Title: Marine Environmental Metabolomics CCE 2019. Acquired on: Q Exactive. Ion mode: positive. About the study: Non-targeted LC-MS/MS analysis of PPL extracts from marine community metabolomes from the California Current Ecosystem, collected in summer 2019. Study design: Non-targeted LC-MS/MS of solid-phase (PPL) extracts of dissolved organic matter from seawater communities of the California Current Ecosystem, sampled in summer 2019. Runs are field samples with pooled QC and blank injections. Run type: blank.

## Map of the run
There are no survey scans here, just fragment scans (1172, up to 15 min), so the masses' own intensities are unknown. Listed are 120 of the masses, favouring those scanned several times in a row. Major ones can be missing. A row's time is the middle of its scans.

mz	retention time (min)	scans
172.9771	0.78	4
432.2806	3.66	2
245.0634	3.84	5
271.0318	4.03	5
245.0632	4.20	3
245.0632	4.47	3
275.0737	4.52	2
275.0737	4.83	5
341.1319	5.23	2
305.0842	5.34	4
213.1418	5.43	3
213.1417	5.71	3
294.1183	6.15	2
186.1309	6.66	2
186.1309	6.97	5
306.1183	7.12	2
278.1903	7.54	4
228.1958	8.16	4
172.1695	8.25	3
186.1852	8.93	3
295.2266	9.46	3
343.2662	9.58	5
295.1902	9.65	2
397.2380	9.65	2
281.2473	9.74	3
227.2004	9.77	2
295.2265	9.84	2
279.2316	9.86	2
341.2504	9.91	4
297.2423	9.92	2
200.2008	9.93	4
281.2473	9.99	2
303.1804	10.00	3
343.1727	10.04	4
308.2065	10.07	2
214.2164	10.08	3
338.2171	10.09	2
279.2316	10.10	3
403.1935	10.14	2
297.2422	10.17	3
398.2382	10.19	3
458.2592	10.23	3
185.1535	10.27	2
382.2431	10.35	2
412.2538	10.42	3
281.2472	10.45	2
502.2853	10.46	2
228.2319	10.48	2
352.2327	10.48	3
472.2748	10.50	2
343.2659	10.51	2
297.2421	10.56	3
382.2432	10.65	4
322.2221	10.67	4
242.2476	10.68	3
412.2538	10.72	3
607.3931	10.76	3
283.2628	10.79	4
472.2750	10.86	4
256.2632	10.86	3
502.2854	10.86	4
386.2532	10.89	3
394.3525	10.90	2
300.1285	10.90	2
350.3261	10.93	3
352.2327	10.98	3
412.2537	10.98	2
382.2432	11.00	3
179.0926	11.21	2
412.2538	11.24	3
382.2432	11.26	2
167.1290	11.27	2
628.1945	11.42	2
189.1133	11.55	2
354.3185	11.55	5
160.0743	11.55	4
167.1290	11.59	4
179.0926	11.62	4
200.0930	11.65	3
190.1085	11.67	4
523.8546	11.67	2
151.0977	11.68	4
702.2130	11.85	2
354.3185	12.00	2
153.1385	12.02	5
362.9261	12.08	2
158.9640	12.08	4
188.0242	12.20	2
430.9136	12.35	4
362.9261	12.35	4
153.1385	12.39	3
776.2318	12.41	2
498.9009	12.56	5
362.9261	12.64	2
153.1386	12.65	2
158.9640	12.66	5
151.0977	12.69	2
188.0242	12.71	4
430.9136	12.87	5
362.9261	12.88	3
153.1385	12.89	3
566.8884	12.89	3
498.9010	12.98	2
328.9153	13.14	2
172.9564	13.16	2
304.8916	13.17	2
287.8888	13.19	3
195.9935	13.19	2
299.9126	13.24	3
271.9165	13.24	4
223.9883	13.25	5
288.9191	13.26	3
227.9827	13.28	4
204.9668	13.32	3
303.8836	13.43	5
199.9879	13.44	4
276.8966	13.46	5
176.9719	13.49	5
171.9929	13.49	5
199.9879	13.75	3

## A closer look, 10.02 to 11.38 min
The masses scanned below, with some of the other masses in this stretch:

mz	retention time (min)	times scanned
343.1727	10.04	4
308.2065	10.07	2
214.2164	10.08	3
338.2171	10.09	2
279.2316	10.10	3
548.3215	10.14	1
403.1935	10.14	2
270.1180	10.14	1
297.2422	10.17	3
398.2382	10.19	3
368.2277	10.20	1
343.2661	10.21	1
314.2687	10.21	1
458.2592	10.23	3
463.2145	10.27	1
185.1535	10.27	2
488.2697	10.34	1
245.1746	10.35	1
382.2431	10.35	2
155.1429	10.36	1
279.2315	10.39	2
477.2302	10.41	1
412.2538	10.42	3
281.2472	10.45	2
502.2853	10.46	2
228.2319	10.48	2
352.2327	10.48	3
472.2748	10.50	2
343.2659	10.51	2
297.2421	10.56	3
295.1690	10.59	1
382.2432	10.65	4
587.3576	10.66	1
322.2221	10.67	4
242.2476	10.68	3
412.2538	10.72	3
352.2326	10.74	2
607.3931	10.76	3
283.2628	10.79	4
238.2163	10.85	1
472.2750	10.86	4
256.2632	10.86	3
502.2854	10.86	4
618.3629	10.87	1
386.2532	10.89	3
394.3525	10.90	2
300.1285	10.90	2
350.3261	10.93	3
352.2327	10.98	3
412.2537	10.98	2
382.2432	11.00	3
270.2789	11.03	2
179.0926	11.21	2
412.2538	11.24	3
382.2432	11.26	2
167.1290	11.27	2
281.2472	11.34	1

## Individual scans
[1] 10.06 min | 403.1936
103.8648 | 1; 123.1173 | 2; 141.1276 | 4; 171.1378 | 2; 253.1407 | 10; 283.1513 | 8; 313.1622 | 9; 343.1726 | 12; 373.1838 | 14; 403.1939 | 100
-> Best ion formula, uncertain: C17H32NaO9+.
Peak assignments: 123.1173 C9H15+ | 141.1276 C9H17O+ | 171.1378 C10H19O2+ | 253.1407 C12H22NaO4+ | 283.1513 C13H24NaO5+ | 313.1622 C14H26NaO6+ (C3H6O3 lost) | 343.1726 C15H28NaO7+ (C2H4O2 lost) | 373.1838 C16H30NaO8+ (CH2O lost) | 403.1939 precursor

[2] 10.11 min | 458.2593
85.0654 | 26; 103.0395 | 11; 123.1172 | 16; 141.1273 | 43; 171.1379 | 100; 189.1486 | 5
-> Candidate ion formulas, none certain: C19H40NO11+, score 0.88. The first would be C19H36O11 as [M+NH4]+. Assuming C19H40NO11+: peaks explained: 189.1486 C10H21O3+, 171.1379 C10H19O2+, 141.1273 C9H17O+, 123.1172 C9H15+, 103.0395 C4H7O3+, 85.0654 C5H9O+.

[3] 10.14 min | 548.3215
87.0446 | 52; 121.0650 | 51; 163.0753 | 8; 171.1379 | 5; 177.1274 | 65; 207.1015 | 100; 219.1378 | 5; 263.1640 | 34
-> Likely Cc1cc(CCC(=O)OCCOCCOCCOC(=O)CCc2cc(C)c(O)c(C(C)(C)C)c2)ccc1O (C30H42O8, [M+NH4]+). Likely class: Benzene and substituted derivatives.
Peak assignments: 87.0446 C4H7O2+ | 121.0650 C8H9O+ (piece *Cc1ccc(O)c(C)c1) | 163.0753 C10H11O2+ (piece *C(=O)CCc1ccc(O)c(C)c1) | 171.1379 C10H19O2+ | 177.1274 C12H17O+ (piece *Cc1cc(C)c(O)c(C(C)(C)C)c1) | 207.1015 C12H15O3+ (piece *CCOC(=O)CCc1ccc(O)c(C)c1) | 219.1378 C14H19O2+ (piece *C(=O)CCc1cc(C)c(O)c(C(C)(C)C)c1) | 263.1640 C16H23O3+ (piece *CCOC(=O)CCc1cc(C)c(O)c(C(C)(C)C)c1)
Structure candidates for C30H42O8 [M+NH4]+, most likely first: Cc1cc(CCC(=O)OCCOCCOCCOC(=O)CCc2cc(C)c(O)c(C(C)(C)C)c2)ccc1O: 0.72 | none of these: 0.28

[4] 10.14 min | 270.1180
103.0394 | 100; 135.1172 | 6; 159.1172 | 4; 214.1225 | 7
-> Best ion formula, uncertain: C9H20NO8+.
Peak assignments: 103.0394 C4H7O3+
Structure candidates for C9H16O8 [M+NH4]+, most likely first: acetyloxymethoxymethoxymethoxymethoxymethyl acetate, CC(=O)OCOCOCOCOCOC(C)=O: 0.42 | none of these: 0.58

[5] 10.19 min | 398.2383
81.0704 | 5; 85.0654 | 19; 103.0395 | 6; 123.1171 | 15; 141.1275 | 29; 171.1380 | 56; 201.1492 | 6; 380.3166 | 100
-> Best ion formula, uncertain: C17H36NO9+.
Peak assignments: 81.0704 C6H9+ | 85.0654 C5H9O+ | 103.0395 C4H7O3+ | 123.1171 C9H15+ | 141.1275 C9H17O+ | 171.1380 C10H19O2+ | 201.1492 C11H21O3+

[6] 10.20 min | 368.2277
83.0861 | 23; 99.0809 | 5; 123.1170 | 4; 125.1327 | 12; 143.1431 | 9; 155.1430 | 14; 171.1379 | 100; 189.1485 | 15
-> C16H34NO8+; most likely C16H30O8 as [M+NH4]+. No structure assigned.
Peak assignments: 83.0861 C6H11+ | 99.0809 C6H11O+ | 123.1170 C9H15+ | 125.1327 C9H17+ | 143.1431 C9H19O+ | 155.1430 C10H19O+ | 171.1379 C10H19O2+ | 189.1485 C10H21O3+

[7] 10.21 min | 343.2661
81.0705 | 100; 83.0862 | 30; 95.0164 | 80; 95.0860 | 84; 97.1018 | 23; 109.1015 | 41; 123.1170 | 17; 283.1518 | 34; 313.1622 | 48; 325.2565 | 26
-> C20H39O2S+; most likely C20H38O2S as [M+H]+. No structure assigned.
Peak assignments: 81.0705 C6H9+ | 83.0862 C6H11+ | 95.0164 C2H7O2S+ | 95.0860 C7H11+ | 97.1018 C7H13+ | 109.1015 C8H13+ | 123.1170 C9H15+ | 325.2565 C20H37OS+ (H2O lost)

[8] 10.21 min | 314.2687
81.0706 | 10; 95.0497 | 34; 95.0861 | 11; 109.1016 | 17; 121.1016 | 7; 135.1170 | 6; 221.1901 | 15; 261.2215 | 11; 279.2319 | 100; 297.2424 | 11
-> Composition C18H36NO3+; not identified further.
Peak assignments: 81.0706 C6H9+ | 95.0497 C6H7O+ | 95.0861 C7H11+ | 109.1016 C8H13+ | 121.1016 C9H13+ | 135.1170 C10H15+ | 221.1901 C15H25O+ | 261.2215 C18H29O+ (2 H2O + NH3 lost) | 279.2319 C18H31O2+ (H2O + NH3 lost) | 297.2424 C18H33O3+ (NH3 lost)

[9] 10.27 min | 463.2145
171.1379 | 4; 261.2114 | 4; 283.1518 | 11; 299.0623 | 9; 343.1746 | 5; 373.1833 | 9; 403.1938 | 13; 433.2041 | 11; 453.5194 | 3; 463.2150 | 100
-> Precursor loses CH2O to 433.2041, C2H4O2 to 403.1938, C6H12O6 to 283.1518.

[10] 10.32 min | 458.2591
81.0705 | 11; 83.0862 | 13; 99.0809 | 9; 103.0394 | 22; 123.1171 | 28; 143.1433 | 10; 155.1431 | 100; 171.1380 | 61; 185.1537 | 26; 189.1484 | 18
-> Candidate ion formulas, none certain: C19H40NO11+, score 0.90. The first would be C19H36O11 as [M+NH4]+. Assuming C19H40NO11+: assigned ions: 189.1484 C10H21O3+, 185.1537 C11H21O2+, 171.1380 C10H19O2+, 155.1431 C10H19O+, 143.1433 C9H19O+, 123.1171 C9H15+, 103.0394 C4H7O3+, 99.0809 C6H11O+, 83.0862 C6H11+, 81.0705 C6H9+.

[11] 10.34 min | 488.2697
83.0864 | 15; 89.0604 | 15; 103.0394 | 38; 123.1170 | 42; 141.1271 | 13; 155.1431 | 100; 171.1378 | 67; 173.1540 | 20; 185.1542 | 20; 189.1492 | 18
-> Candidate ion formulas, none certain: C20H42NO12+, score 0.82. The first would be C20H38O12 as [M+NH4]+. Assuming C20H42NO12+: fragments: 189.1492 C10H21O3+, 185.1542 C11H21O2+, 173.1540 C10H21O2+, 171.1378 C10H19O2+, 155.1431 C10H19O+, 141.1271 C9H17O+, 123.1170 C9H15+, 103.0394 C4H7O3+, 89.0604 C4H9O2+, 83.0864 C6H11+.

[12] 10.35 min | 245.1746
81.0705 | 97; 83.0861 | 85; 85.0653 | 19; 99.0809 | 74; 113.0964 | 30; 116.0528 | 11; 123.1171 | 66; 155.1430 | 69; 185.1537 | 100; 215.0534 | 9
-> Composition C13H25O4+; not identified further.
Peak assignments: 81.0705 C6H9+ | 83.0861 C6H11+ | 85.0653 C5H9O+ | 99.0809 C6H11O+ | 113.0964 C7H13O+ | 123.1171 C9H15+ | 155.1430 C10H19O+ (C3H6O3 lost) | 185.1537 C11H21O2+ (C2H4O2 lost)
Structure candidates for C13H24O4 [M+H]+, most likely first: 1,4-Nonanediol diacetate, CCCCCC(CCCOC(C)=O)OC(C)=O: 0.23 | acetyloxymethyl decanoate, CCCCCCCCCC(=O)OCOC(C)=O: 0.03 | none of these: 0.74

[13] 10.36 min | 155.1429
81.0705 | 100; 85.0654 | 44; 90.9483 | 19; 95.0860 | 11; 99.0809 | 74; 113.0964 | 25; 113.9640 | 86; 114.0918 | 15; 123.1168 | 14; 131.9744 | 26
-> C10H19O+; most likely C10H18O as [M+H]+. No structure assigned.
Peak assignments: 81.0705 C6H9+ (C4H10O lost) | 85.0654 C5H9O+ (C5H10 lost) | 95.0860 C7H11+ (C3H8O lost) | 99.0809 C6H11O+ (C4H8 lost) | 113.0964 C7H13O+ (C3H6 lost) | 123.1168 C9H15+ (CH4O lost)

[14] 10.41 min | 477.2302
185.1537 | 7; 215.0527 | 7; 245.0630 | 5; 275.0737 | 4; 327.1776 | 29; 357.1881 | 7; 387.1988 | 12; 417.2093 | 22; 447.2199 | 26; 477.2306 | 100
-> Best ion formula, uncertain: C20H38NaO11+.
Peak assignments: 185.1537 C11H21O2+ | 215.0527 C7H12NaO6+ | 245.0630 C8H14NaO7+ | 275.0737 C9H16NaO8+ | 327.1776 C15H28NaO6+ | 357.1881 C16H30NaO7+ | 387.1988 C17H32NaO8+ (C3H6O3 lost) | 417.2093 C18H34NaO9+ (C2H4O2 lost) | 447.2199 C19H36NaO10+ (CH2O lost) | 477.2306 precursor

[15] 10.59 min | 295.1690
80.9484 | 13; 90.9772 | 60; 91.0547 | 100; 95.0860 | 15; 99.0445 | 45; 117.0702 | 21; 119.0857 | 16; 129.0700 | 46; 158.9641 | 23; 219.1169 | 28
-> Composition C20H23O2+; not identified further.
Peak assignments: 91.0547 C7H7+ | 95.0860 C7H11+ | 99.0445 C5H7O2+ | 117.0702 C9H9+ | 119.0857 C9H11+ | 129.0700 C10H9+ | 219.1169 C17H15+ (C3H8O2 lost)

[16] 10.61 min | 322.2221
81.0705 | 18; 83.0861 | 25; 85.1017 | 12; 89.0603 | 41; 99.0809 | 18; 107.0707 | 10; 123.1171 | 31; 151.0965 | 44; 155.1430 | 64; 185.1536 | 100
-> C15H32NO6+; most likely C15H28O6 as [M+NH4]+. No structure assigned.
Peak assignments: 81.0705 C6H9+ | 83.0861 C6H11+ | 85.1017 C6H13+ | 89.0603 C4H9O2+ | 99.0809 C6H11O+ | 107.0707 C4H11O3+ | 123.1171 C9H15+ | 151.0965 C6H15O4+ | 155.1430 C10H19O+ | 185.1536 C11H21O2+
Structure candidates for C15H28O6 [M+NH4]+, most likely first: 9-(acetyloxymethoxy)nonoxymethyl acetate, CC(=O)OCOCCCCCCCCCOCOC(C)=O: 0.16 | none of these: 0.84

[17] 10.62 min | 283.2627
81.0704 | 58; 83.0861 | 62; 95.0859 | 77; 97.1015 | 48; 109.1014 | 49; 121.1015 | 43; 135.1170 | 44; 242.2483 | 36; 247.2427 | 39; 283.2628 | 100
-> C18H34O2, [M+H]+: FA 18:1 or an isomer (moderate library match). Double-bond position and branching are not determined. Compound class: fatty acid.
Peak assignments: 81.0704 C6H9+ | 83.0861 C6H11+ | 95.0859 C7H11+ | 97.1015 C7H13+ | 109.1014 C8H13+ | 121.1015 C9H13+ | 135.1170 C10H15+ | 247.2427 C18H31+ (2 H2O lost) | 283.2628 precursor

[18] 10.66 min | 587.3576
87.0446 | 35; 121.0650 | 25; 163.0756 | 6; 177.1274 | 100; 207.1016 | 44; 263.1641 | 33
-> C34H50O8, [M+H]+, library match (level 2). SMILES Cc1cc(CCC(=O)OCCOCCOCCOC(=O)CCc2cc(C)c(O)c(C(C)(C)C)c2)cc(C(C)(C)C)c1O No standard was run, so an isomer is possible.
Peak assignments: 87.0446 C4H7O2+ | 121.0650 C8H9O+ | 163.0756 C10H11O2+ | 177.1274 C12H17O+ (piece *Cc1cc(C)c(O)c(C(C)(C)C)c1) | 207.1016 C12H15O3+ | 263.1641 C16H23O3+ (piece *CCOC(=O)CCc1cc(C)c(O)c(C(C)(C)C)c1)

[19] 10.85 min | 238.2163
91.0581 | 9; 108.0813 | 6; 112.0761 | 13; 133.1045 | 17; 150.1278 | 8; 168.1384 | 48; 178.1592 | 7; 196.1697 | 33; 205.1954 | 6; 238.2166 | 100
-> C15H28NO+; most likely C15H27NO as [M+H]+. No structure assigned.
Peak assignments: 108.0813 C7H10N+ | 112.0761 C6H10NO+ | 150.1278 C10H16N+ (C5H12O lost) | 168.1384 C10H18NO+ (C5H10 lost) | 178.1592 C12H20N+ (C3H8O lost) | 196.1697 C12H22NO+ (C3H6 lost) | 238.2166 precursor

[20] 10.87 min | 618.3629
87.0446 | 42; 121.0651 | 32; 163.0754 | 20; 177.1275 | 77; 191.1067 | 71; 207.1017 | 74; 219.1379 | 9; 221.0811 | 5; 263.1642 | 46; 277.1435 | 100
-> C34H52NO9+; most likely C34H48O9 as [M+NH4]+. No structure assigned.
Peak assignments: 87.0446 C4H7O2+ | 121.0651 C8H9O+ | 163.0754 C10H11O2+ | 177.1275 C12H17O+ | 191.1067 C12H15O2+ | 207.1017 C12H15O3+ | 219.1379 C14H19O2+ | 221.0811 C12H13O4+ | 263.1642 C16H23O3+ | 277.1435 C16H21O4+

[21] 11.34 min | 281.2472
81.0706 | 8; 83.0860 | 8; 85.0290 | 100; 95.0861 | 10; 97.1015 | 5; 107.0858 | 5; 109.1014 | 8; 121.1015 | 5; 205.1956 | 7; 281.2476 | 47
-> Composition C18H33O2+; not identified further.
Peak assignments: 81.0706 C6H9+ | 83.0860 C6H11+ | 85.0290 C4H5O2+ | 95.0861 C7H11+ | 97.1015 C7H13+ | 107.0858 C8H11+ | 109.1014 C8H13+ | 121.1015 C9H13+ | 205.1956 C15H25+ (C3H8O2 lost) | 281.2476 precursor

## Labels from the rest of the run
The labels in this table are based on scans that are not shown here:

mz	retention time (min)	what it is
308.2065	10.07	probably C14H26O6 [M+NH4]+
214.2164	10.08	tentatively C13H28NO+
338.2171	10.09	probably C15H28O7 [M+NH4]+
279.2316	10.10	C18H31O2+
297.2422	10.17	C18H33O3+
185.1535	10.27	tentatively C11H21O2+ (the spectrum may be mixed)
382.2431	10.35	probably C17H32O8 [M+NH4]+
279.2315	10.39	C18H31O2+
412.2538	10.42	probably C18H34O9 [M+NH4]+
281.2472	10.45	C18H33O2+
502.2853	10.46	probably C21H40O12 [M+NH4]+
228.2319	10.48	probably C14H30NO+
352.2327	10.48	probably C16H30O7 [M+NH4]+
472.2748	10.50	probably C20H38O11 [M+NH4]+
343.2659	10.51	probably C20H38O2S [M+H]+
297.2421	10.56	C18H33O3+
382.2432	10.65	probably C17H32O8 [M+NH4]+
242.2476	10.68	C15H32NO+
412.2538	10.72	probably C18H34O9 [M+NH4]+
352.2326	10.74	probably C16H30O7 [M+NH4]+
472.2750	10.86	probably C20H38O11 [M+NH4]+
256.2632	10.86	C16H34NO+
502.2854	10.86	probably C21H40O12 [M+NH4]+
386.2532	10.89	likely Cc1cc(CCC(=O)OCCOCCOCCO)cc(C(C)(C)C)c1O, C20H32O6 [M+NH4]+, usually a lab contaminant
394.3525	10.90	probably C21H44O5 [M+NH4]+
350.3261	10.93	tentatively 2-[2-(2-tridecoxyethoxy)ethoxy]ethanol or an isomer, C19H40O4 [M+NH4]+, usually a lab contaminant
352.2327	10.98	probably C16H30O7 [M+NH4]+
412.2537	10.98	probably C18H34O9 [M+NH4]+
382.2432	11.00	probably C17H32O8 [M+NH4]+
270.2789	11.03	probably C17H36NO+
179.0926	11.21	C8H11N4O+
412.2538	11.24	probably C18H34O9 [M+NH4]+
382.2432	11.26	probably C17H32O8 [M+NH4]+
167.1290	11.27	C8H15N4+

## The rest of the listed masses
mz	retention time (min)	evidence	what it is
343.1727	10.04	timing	probably [M+Na]+ of the molecule that gives 338.2171 (C15H28O7)
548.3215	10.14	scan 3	likely Cc1cc(CCC(=O)OCCOCCOCCOC(=O)CCc2cc(C)c(O)c(C(C)(C)C)c2)ccc1O, C30H42O8 [M+NH4]+, usually a lab contaminant
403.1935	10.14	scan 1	tentatively C17H32NaO9+
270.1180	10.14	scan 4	tentatively C9H20NO8+
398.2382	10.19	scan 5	tentatively C17H36NO9+
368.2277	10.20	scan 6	probably C16H30O8 [M+NH4]+
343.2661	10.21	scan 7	probably C20H38O2S [M+H]+
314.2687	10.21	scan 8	C18H36NO3+
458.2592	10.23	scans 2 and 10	unlabelled
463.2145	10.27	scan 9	unlabelled
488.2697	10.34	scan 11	unlabelled
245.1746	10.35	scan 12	C13H25O4+
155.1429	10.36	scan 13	probably C10H18O [M+H]+
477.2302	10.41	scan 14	tentatively C20H38NaO11+
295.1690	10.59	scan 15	C20H23O2+
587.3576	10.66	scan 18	putatively Cc1cc(CCC(=O)OCCOCCOCCOC(=O)CCc2cc(C)c(O)c(C(C)(C)C)c2)cc(C(C)(C)C)c1O, C34H50O8 [M+H]+, usually a lab contaminant
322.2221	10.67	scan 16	probably C15H28O6 [M+NH4]+
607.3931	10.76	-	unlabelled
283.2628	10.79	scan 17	tentatively FA 18:1 or an isomer, C18H34O2 [M+H]+
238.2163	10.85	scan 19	probably C15H27NO [M+H]+
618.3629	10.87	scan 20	probably C34H48O9 [M+NH4]+
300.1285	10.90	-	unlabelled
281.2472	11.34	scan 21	C18H33O2+

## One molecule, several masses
- At 10.09 min, 2 masses probably come from one molecule, C15H28O7: 338.2171 [M+NH4]+ and 343.1727 [M+Na]+.